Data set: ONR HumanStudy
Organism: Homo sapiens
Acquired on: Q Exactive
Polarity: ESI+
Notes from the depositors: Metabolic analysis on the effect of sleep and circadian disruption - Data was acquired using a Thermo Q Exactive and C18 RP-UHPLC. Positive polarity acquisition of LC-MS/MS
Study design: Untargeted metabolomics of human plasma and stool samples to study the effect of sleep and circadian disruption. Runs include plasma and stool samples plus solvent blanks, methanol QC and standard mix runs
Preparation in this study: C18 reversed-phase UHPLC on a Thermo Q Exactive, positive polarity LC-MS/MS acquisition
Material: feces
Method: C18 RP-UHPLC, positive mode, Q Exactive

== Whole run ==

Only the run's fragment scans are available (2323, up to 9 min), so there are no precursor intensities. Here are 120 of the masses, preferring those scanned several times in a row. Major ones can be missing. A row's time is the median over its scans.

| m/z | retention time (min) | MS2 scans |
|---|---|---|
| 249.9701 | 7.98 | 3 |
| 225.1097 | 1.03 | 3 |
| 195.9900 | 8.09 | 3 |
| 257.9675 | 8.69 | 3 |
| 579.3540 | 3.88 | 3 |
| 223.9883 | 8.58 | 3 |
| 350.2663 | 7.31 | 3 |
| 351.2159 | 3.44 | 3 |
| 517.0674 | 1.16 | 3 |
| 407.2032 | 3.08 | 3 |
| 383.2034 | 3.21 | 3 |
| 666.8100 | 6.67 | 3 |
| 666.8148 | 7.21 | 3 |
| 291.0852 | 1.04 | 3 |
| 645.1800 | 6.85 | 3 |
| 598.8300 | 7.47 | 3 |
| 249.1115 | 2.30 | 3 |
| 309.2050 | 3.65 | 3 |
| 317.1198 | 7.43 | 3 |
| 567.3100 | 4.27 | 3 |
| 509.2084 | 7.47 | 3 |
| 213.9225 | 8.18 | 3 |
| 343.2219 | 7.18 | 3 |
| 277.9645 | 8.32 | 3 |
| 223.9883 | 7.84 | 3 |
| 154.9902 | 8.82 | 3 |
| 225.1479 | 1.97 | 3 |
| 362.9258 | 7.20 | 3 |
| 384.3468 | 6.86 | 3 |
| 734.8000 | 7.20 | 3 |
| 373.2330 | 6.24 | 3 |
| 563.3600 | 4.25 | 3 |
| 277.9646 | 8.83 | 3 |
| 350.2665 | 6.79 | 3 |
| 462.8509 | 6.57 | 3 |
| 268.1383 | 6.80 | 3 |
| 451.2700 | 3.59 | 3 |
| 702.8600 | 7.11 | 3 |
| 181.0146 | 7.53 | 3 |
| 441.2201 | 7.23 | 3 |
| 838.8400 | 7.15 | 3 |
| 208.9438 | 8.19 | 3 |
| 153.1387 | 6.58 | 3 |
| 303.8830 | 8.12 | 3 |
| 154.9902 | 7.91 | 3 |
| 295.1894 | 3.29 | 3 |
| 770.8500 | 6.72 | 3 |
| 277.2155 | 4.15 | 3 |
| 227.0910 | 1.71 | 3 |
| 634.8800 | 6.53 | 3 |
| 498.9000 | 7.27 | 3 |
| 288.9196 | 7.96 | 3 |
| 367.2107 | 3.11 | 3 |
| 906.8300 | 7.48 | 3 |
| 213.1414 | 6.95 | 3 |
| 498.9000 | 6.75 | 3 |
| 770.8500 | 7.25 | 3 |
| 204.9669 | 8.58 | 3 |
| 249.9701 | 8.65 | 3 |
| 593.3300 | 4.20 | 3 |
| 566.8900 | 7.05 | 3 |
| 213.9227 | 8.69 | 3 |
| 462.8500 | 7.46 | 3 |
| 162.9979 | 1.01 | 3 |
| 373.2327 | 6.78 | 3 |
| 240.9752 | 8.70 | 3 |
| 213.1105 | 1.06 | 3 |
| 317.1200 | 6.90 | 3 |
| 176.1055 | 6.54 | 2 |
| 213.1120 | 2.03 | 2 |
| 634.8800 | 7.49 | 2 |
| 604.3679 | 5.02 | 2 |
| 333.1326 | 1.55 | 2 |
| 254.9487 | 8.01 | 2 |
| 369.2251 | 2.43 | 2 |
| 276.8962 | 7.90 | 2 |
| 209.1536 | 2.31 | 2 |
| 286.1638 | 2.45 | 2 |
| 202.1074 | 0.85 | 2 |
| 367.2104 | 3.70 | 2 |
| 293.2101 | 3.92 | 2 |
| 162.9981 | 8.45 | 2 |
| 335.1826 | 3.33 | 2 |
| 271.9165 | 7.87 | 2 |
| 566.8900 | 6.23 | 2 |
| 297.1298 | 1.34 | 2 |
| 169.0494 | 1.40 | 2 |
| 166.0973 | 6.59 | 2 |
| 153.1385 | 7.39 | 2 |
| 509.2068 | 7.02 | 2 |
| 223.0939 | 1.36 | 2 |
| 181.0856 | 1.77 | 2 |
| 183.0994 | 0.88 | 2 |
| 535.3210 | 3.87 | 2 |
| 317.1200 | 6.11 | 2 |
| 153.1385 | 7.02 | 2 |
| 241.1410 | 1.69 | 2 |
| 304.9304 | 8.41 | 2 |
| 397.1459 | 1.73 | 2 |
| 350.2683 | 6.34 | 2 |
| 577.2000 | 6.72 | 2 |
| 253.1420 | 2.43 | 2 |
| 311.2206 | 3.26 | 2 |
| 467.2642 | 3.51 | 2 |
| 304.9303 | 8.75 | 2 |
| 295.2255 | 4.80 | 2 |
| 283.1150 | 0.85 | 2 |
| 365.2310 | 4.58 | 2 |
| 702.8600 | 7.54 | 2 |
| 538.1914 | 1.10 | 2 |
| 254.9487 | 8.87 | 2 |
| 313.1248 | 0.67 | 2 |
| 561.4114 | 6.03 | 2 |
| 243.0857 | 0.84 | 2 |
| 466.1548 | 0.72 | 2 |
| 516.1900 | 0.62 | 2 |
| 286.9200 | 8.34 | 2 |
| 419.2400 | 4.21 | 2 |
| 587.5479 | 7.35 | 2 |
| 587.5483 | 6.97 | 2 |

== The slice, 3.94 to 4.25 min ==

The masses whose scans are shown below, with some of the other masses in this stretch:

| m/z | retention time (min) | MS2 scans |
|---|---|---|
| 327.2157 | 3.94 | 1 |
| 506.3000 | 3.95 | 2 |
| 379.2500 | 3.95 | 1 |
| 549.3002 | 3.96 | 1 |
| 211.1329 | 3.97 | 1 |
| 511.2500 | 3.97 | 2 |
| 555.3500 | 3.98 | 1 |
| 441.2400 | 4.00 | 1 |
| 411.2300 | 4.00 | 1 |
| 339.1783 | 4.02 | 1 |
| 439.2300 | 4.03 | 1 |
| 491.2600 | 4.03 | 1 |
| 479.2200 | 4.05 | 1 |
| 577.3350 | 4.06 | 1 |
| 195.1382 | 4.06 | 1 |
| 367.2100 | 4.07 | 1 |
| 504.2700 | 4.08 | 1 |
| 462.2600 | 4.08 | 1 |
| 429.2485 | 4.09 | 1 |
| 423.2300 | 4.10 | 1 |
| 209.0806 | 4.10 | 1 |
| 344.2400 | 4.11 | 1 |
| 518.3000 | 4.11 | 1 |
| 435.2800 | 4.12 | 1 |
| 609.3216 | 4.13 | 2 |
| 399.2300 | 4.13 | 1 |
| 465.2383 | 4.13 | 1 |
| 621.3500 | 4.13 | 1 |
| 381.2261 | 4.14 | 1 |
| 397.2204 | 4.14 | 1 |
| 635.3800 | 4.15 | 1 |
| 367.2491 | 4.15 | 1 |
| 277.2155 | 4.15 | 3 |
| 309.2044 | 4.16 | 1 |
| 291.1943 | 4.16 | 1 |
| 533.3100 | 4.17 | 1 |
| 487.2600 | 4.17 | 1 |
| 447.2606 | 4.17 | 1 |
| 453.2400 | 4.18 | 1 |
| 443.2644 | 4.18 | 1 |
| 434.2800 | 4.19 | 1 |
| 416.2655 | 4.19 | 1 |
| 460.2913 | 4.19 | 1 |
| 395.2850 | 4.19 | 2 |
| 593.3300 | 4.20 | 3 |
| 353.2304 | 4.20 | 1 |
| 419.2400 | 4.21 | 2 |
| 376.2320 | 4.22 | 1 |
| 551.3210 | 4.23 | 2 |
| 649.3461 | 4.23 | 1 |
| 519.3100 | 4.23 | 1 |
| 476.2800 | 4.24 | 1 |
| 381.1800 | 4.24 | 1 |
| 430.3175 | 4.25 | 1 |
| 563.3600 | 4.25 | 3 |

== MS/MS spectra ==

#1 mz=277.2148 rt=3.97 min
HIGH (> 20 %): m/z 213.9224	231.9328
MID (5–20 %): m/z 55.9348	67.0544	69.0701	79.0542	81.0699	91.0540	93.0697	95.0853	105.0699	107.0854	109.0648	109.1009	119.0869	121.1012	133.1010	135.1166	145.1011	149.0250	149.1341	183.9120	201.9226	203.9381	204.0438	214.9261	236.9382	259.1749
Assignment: Ion formula C18H29O2+; adduct and structure open. Some main peaks are unassigned, so the spectrum may be mixed.

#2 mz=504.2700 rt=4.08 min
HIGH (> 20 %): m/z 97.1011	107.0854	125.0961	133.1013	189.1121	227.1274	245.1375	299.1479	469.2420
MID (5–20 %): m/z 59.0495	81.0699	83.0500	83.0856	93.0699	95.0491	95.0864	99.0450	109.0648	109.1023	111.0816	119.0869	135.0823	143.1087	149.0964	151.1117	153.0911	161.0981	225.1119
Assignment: Fragments with one fitting formula: 133.1013 C10H13+, 111.0816 C7H11O+, 109.1023 C8H13+, 107.0854 C8H11+, 99.0450 C5H7O2+, 97.1011 C7H13+, 95.0864 C7H11+, 93.0699 C7H9+, 83.0856 C6H11+, 81.0699 C6H9+, 59.0495 C3H7O+.

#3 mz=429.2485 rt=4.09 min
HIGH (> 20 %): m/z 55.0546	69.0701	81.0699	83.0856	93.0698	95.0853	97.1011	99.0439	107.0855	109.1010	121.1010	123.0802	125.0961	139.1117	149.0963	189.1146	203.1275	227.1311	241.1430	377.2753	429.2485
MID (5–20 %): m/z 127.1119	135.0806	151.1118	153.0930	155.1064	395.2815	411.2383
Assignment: Ion formula C22H37O8+; adduct and structure open. Confidence 0.98.
Annotated peaks:
55.0546: C4H7+
69.0701: C5H9+
81.0699: C6H9+
83.0856: C6H11+
93.0698: C7H9+
95.0853: C7H11+
97.1011: C7H13+
99.0439: C5H7O2+
107.0855: C8H11+
109.1010: C8H13+
127.1119: C8H15O+
135.0806: C9H11O+
139.1117: C9H15O+
149.0963: C10H13O+
151.1118: C10H15O+
155.1064: C9H15O2+
203.1275: C10H19O4+
241.1430: C13H21O4+ loss of C9H16O4
411.2383: C22H35O7+ loss of H2O
429.2485: precursor

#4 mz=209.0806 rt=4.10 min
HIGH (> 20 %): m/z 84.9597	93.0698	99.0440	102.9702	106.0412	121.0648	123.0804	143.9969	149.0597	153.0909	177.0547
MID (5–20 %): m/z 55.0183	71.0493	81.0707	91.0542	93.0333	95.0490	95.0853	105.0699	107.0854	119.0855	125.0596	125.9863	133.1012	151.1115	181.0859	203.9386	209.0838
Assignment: Ion formula C11H13O4+; adduct and structure open. Confidence 0.99.
Annotated peaks:
55.0183: C3H3O+ loss of C8H10O3
71.0493: C4H7O+ loss of C7H6O3
81.0707: C6H9+ loss of C5H4O4
91.0542: C7H7+ loss of C4H6O4
93.0333: C6H5O+ loss of C5H8O3
93.0698: C7H9+ loss of C4H4O4
95.0490: C6H7O+ loss of C5H6O3
95.0853: C7H11+ loss of C4H2O4
99.0440: C5H7O2+ loss of C6H6O2
105.0699: C8H9+ loss of C3H4O4
107.0854: C8H11+ loss of C3H2O4
119.0855: C9H11+ loss of C2H2O4
121.0648: C8H9O+ loss of C3H4O3
125.0596: C7H9O2+ loss of C4H4O2
149.0597: C9H9O2+ loss of C2H4O2
153.0909: C9H13O2+ loss of C2O2
177.0547: C10H9O3+ loss of CH4O
181.0859: C10H13O3+ loss of CO

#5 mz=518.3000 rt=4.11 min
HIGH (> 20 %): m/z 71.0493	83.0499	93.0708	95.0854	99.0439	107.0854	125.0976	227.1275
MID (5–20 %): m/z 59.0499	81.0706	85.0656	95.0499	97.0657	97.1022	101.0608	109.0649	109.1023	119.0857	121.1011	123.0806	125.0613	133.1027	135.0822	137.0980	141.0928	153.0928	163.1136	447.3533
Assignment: Fragments with one fitting formula: 119.0857 C9H11+, 109.1023 C8H13+, 107.0854 C8H11+, 101.0608 C5H9O2+, 97.1022 C7H13+, 97.0657 C6H9O+, 95.0854 C7H11+, 93.0708 C7H9+, 81.0706 C6H9+, 59.0499 C3H7O+.

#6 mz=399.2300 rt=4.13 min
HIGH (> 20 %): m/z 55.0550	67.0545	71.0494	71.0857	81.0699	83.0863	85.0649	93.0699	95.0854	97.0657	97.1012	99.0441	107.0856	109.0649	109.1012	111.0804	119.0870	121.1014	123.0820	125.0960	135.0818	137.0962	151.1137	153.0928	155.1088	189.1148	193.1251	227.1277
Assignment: Fragments with one fitting formula: 109.1012 C8H13+, 107.0856 C8H11+, 97.1012 C7H13+, 97.0657 C6H9O+, 95.0854 C7H11+, 93.0699 C7H9+, 83.0863 C6H11+, 81.0699 C6H9+, 71.0857 C5H11+, 67.0545 C5H7+, 55.0550 C4H7+.

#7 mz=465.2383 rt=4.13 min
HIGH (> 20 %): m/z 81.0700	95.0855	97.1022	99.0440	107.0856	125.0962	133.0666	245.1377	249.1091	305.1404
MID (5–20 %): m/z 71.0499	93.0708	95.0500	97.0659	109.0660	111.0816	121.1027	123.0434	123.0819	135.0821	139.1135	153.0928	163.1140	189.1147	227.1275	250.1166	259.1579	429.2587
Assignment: Fragments with one fitting formula: 111.0816 C7H11O+, 109.0660 C7H9O+, 107.0856 C8H11+, 97.1022 C7H13+, 97.0659 C6H9O+, 95.0855 C7H11+, 93.0708 C7H9+, 81.0700 C6H9+.

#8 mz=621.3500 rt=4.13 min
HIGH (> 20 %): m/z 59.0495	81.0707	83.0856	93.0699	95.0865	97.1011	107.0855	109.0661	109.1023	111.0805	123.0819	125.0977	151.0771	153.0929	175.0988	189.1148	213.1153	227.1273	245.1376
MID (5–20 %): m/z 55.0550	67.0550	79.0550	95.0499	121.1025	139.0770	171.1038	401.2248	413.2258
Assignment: Fragments with one fitting formula: 109.1023 C8H13+, 109.0661 C7H9O+, 107.0855 C8H11+, 97.1011 C7H13+, 95.0865 C7H11+, 93.0699 C7H9+, 83.0856 C6H11+, 81.0707 C6H9+, 79.0550 C6H7+, 67.0550 C5H7+, 59.0495 C3H7O+, 55.0550 C4H7+.

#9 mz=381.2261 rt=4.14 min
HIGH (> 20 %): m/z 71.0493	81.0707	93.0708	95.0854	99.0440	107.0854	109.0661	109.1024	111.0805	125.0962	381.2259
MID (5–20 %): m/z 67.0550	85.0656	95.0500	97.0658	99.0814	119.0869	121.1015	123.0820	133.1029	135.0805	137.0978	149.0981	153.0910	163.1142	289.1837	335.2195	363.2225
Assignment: Tentative composition C21H33O6+. Confidence 0.64.
Annotated peaks:
67.0550: C5H7+
71.0493: C4H7O+
81.0707: C6H9+
85.0656: C5H9O+
93.0708: C7H9+
95.0500: C6H7O+
95.0854: C7H11+
97.0658: C6H9O+
99.0440: C5H7O2+
99.0814: C6H11O+
107.0854: C8H11+
109.0661: C7H9O+
109.1024: C8H13+
111.0805: C7H11O+
119.0869: C9H11+
135.0805: C9H11O+
153.0910: C9H13O2+
335.2195: C20H31O4+ loss of CH2O2
381.2259: precursor

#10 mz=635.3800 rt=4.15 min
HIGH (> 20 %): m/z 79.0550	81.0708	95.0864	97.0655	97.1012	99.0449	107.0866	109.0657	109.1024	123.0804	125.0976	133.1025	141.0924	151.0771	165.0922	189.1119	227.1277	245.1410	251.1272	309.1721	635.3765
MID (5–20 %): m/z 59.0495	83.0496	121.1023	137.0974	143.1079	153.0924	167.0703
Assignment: Fragments with one fitting formula: 153.0924 C9H13O2+, 143.1079 C8H15O2+, 141.0924 C8H13O2+, 137.0974 C9H13O+, 109.1024 C8H13+, 109.0657 C7H9O+, 107.0866 C8H11+, 97.1012 C7H13+, 95.0864 C7H11+, 81.0708 C6H9+, 79.0550 C6H7+, 59.0495 C3H7O+.

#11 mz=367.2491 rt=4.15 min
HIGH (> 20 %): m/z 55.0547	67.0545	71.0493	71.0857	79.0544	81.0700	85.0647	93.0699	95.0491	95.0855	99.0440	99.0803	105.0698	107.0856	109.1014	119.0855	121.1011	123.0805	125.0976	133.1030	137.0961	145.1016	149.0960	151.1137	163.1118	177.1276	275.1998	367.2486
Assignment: Ion formula C21H35O5+; adduct and structure open. Confidence 0.99.
Annotated peaks:
55.0547: C4H7+
67.0545: C5H7+
71.0493: C4H7O+
71.0857: C5H11+
79.0544: C6H7+
81.0700: C6H9+
85.0647: C5H9O+
93.0699: C7H9+
95.0491: C6H7O+
95.0855: C7H11+
99.0440: C5H7O2+
99.0803: C6H11O+
105.0698: C8H9+
107.0856: C8H11+
109.1014: C8H13+
119.0855: C9H11+
137.0961: C9H13O+
145.1016: C11H13+
149.0960: C10H13O+
163.1118: C11H15O+
177.1276: C12H17O+ loss of C9H18O4
275.1998: C18H27O2+ loss of C3H8O3
367.2486: precursor

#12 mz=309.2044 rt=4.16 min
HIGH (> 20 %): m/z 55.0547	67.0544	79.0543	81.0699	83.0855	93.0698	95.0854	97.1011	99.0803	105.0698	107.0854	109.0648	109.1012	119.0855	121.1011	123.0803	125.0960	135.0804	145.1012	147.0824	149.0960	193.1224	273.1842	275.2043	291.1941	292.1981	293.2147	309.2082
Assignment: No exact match. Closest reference: FA 18:3;O2 ([M+H-H2O]+ 293.2111), shifted by +15.9949 (+O). (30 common, 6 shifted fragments) Ion formula C18H29O4+. Reads as an extra oxygen (hydroxylated or oxidized form). The link is tentative.
Annotated peaks:
55.0547: C4H7+
67.0544: C5H7+
79.0543: C6H7+
81.0699: C6H9+
83.0855: C6H11+
93.0698: C7H9+
95.0854: C7H11+
97.1011: C7H13+
99.0803: C6H11O+
105.0698: C8H9+
107.0854: C8H11+
109.0648: C7H9O+
109.1012: C8H13+
119.0855: C9H11+ loss of C9H18O4
135.0804: C9H11O+ loss of C9H18O3
145.1012: C11H13+ loss of C7H16O4
149.0960: C10H13O+ loss of C8H16O3
193.1224: C12H17O2+ loss of C6H12O2
291.1941: C18H27O3+ loss of H2O
309.2082: precursor

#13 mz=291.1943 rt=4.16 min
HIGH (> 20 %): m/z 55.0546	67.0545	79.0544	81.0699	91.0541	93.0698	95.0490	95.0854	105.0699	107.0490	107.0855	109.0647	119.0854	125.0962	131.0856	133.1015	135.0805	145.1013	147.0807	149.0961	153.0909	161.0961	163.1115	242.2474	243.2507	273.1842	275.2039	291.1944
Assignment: Ion formula C18H27O3+; adduct and structure open. Confidence 0.99.
Annotated peaks:
55.0546: C4H7+
67.0545: C5H7+
79.0544: C6H7+
81.0699: C6H9+
91.0541: C7H7+
93.0698: C7H9+ loss of C11H18O3
95.0490: C6H7O+ loss of C12H20O2
95.0854: C7H11+ loss of C11H16O3
105.0699: C8H9+ loss of C10H18O3
107.0490: C7H7O+ loss of C11H20O2
107.0855: C8H11+ loss of C10H16O3
109.0647: C7H9O+ loss of C11H18O2
119.0854: C9H11+ loss of C9H16O3
131.0856: C10H11+ loss of C8H16O3
133.1015: C10H13+ loss of C8H14O3
135.0805: C9H11O+ loss of C9H16O2
145.1013: C11H13+ loss of C7H14O3
147.0807: C10H11O+ loss of C8H16O2
149.0961: C10H13O+ loss of C8H14O2
153.0909: C9H13O2+ loss of C9H14O
161.0961: C11H13O+ loss of C7H14O2
163.1115: C11H15O+ loss of C7H12O2
273.1842: C18H25O2+ loss of H2O
291.1944: precursor

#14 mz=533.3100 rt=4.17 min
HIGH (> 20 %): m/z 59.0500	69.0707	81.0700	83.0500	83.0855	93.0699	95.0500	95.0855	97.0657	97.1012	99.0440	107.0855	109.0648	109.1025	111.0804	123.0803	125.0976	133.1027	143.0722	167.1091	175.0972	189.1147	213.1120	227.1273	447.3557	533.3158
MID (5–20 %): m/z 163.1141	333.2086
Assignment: Fragments with one fitting formula: 109.1025 C8H13+, 107.0855 C8H11+, 97.1012 C7H13+, 97.0657 C6H9O+, 95.0855 C7H11+, 93.0699 C7H9+, 83.0855 C6H11+, 81.0700 C6H9+, 69.0707 C5H9+, 59.0500 C3H7O+.

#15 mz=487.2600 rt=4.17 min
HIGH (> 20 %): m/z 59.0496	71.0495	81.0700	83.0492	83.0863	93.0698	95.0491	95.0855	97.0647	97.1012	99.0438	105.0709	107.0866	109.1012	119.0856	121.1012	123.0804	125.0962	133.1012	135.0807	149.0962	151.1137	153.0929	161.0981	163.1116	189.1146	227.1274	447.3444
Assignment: Fragments with one fitting formula: 133.1012 C10H13+, 119.0856 C9H11+, 109.1012 C8H13+, 107.0866 C8H11+, 105.0709 C8H9+, 97.1012 C7H13+, 95.0855 C7H11+, 93.0698 C7H9+, 83.0863 C6H11+, 81.0700 C6H9+, 59.0496 C3H7O+.

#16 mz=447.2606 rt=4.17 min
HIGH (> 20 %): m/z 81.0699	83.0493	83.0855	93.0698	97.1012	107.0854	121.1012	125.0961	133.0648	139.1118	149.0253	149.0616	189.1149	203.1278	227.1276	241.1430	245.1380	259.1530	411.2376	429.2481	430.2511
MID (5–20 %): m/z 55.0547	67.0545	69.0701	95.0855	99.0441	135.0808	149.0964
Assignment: Tentative composition C22H39O9+.
Annotated peaks:
55.0547: C4H7+
67.0545: C5H7+
69.0701: C5H9+
81.0699: C6H9+
83.0493: C5H7O+
83.0855: C6H11+
93.0698: C7H9+
95.0855: C7H11+
97.1012: C7H13+
99.0441: C5H7O2+
107.0854: C8H11+
133.0648: C9H9O+
135.0808: C9H11O+
139.1118: C9H15O+
149.0964: C10H13O+
203.1278: C10H19O4+
227.1276: C12H19O4+
241.1430: C13H21O4+
245.1380: C12H21O5+
259.1530: C13H23O5+ loss of C9H16O4
411.2376: C22H35O7+ loss of 2 H2O
429.2481: C22H37O8+ loss of H2O

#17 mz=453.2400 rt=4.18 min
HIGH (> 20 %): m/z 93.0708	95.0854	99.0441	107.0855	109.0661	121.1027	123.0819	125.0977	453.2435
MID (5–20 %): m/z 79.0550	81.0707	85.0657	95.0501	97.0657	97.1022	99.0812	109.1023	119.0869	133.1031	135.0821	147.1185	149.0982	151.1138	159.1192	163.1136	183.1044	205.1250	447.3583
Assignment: Fragments with one fitting formula: 109.1023 C8H13+, 109.0661 C7H9O+, 107.0855 C8H11+, 97.1022 C7H13+, 95.0854 C7H11+, 95.0501 C6H7O+, 93.0708 C7H9+, 81.0707 C6H9+, 79.0550 C6H7+.

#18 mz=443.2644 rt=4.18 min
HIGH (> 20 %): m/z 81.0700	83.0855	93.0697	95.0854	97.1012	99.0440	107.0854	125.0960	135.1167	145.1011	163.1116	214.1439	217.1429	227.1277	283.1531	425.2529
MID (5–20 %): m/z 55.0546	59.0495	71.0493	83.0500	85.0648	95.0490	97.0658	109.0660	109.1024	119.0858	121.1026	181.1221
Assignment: Tentative composition C23H39O8+. This ion alone may not settle the call. Confidence 0.80.
Annotated peaks:
55.0546: C4H7+
59.0495: C3H7O+
71.0493: C4H7O+
81.0700: C6H9+
83.0500: C5H7O+
83.0855: C6H11+
85.0648: C5H9O+
93.0697: C7H9+
95.0490: C6H7O+
95.0854: C7H11+
97.0658: C6H9O+
97.1012: C7H13+
99.0440: C5H7O2+
107.0854: C8H11+
109.0660: C7H9O+
109.1024: C8H13+
119.0858: C9H11+
135.1167: C10H15+
145.1011: C11H13+
163.1116: C11H15O+
181.1221: C11H17O2+
217.1429: C11H21O4+
227.1277: C12H19O4+
283.1531: C15H23O5+ loss of C8H16O3
425.2529: C23H37O7+ loss of H2O

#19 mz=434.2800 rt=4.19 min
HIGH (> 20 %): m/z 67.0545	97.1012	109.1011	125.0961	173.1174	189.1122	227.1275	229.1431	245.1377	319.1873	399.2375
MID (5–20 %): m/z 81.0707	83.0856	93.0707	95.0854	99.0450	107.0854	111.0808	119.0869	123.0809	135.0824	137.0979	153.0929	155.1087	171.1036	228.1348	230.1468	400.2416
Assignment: Fragments with one fitting formula: 109.1011 C8H13+, 107.0854 C8H11+, 99.0450 C5H7O2+, 97.1012 C7H13+, 95.0854 C7H11+, 93.0707 C7H9+, 83.0856 C6H11+, 81.0707 C6H9+, 67.0545 C5H7+.

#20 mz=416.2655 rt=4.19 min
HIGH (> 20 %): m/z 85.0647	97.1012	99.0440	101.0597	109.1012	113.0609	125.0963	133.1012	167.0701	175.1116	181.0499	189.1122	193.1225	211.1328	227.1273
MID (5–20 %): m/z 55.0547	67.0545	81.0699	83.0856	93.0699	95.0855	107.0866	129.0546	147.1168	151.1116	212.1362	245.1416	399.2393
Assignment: Likely formula C21H34O7 ([M+NH4]+, ion C21H38NO7+). Confidence 0.97.
Annotated peaks:
55.0547: C4H7+
67.0545: C5H7+
81.0699: C6H9+
83.0856: C6H11+
85.0647: C5H9O+
93.0699: C7H9+
95.0855: C7H11+
97.1012: C7H13+
99.0440: C5H7O2+
101.0597: C5H9O2+
107.0866: C8H11+
109.1012: C8H13+
113.0609: C6H9O2+
129.0546: C6H9O3+
133.1012: C10H13+
147.1168: C11H15+
151.1116: C10H15O+
167.0701: C9H11O3+
175.1116: C12H15O+
181.0499: C9H9O4+
189.1122: C9H17O4+
193.1225: C12H17O2+
211.1328: C12H19O3+
227.1273: C12H19O4+ loss of C9H19NO3
399.2393: C21H35O7+ loss of NH3

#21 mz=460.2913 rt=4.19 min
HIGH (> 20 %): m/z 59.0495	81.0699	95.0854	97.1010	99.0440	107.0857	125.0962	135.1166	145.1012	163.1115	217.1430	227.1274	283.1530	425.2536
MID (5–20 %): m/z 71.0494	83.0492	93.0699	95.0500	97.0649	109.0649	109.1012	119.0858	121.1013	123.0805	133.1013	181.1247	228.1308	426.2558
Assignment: Likely formula C23H38O8 ([M+NH4]+, ion C23H42NO8+). Confidence 0.98.
Annotated peaks:
59.0495: C3H7O+
71.0494: C4H7O+
81.0699: C6H9+
83.0492: C5H7O+
93.0699: C7H9+
95.0500: C6H7O+
95.0854: C7H11+
97.0649: C6H9O+
97.1010: C7H13+
99.0440: C5H7O2+
107.0857: C8H11+
109.0649: C7H9O+
109.1012: C8H13+
119.0858: C9H11+
133.1013: C10H13+
135.1166: C10H15+
145.1012: C11H13+
163.1115: C11H15O+
217.1430: C11H21O4+
227.1274: C12H19O4+
283.1530: C15H23O5+ loss of C8H19NO3
425.2536: C23H37O7+ loss of H2O + NH3

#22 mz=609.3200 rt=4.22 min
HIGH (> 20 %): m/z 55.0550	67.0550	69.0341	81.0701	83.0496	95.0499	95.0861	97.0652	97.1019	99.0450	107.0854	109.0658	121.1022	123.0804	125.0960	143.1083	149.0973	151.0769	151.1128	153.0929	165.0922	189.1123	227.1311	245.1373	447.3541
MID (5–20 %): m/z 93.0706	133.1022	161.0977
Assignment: Fragments with one fitting formula: 151.1128 C10H15O+, 109.0658 C7H9O+, 107.0854 C8H11+, 99.0450 C5H7O2+, 97.1019 C7H13+, 95.0861 C7H11+, 93.0706 C7H9+, 81.0701 C6H9+, 67.0550 C5H7+, 55.0550 C4H7+.

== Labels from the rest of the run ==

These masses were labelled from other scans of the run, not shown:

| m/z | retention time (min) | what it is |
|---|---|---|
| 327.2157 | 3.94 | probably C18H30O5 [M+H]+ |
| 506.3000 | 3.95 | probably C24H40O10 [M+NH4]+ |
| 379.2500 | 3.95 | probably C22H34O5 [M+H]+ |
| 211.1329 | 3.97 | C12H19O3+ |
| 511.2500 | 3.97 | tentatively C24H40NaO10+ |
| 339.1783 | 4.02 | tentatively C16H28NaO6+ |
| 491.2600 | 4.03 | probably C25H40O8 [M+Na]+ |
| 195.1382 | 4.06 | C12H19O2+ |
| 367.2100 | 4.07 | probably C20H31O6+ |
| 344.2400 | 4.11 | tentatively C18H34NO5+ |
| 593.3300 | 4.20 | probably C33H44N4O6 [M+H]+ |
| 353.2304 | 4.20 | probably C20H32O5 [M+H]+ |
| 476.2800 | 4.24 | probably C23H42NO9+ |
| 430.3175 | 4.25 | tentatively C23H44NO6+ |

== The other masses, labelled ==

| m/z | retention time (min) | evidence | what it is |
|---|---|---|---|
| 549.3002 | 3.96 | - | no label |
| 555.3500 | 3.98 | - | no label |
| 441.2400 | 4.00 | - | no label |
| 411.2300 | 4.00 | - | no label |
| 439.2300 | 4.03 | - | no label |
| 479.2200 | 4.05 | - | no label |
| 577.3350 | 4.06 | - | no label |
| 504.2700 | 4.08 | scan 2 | no label |
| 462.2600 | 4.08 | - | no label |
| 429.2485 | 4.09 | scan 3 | C22H37O8+ |
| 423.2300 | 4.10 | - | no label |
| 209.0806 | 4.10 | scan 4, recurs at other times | C11H13O4+ (perhaps background, or a peak's tail) |
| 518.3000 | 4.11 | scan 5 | no label |
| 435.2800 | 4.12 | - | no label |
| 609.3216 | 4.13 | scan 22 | no label |
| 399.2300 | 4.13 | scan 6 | no label |
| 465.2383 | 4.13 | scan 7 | no label |
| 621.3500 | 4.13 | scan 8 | no label |
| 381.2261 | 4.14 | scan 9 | tentatively C21H33O6+ |
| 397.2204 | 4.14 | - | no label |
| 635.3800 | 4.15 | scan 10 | no label |
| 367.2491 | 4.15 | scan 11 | C21H35O5+ |
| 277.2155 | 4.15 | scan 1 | probably C18H29O2+ (the spectrum may be mixed) |
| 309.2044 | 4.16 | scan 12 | C18H29O4+ |
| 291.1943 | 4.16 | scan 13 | C18H27O3+ |
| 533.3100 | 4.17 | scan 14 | no label |
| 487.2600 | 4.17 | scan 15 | no label |
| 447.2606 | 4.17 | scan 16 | tentatively C22H39O9+ |
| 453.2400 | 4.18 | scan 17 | no label |
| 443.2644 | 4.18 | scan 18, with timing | probably [M+H]+ of the molecule that gives 460.2913 (C23H38O8) |
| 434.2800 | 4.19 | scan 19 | no label |
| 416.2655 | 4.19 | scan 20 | probably C21H34O7 [M+NH4]+ |
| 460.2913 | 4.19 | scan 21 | probably C23H38O8 [M+NH4]+ |
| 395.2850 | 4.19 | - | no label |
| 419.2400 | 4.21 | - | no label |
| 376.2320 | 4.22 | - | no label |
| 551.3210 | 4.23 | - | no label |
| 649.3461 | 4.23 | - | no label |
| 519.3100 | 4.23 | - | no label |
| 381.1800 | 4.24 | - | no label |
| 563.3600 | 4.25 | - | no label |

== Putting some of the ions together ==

- At 4.19 min, 2 masses probably come from one molecule, C23H38O8: 460.2913 [M+NH4]+ and 443.2644 [M+H]+.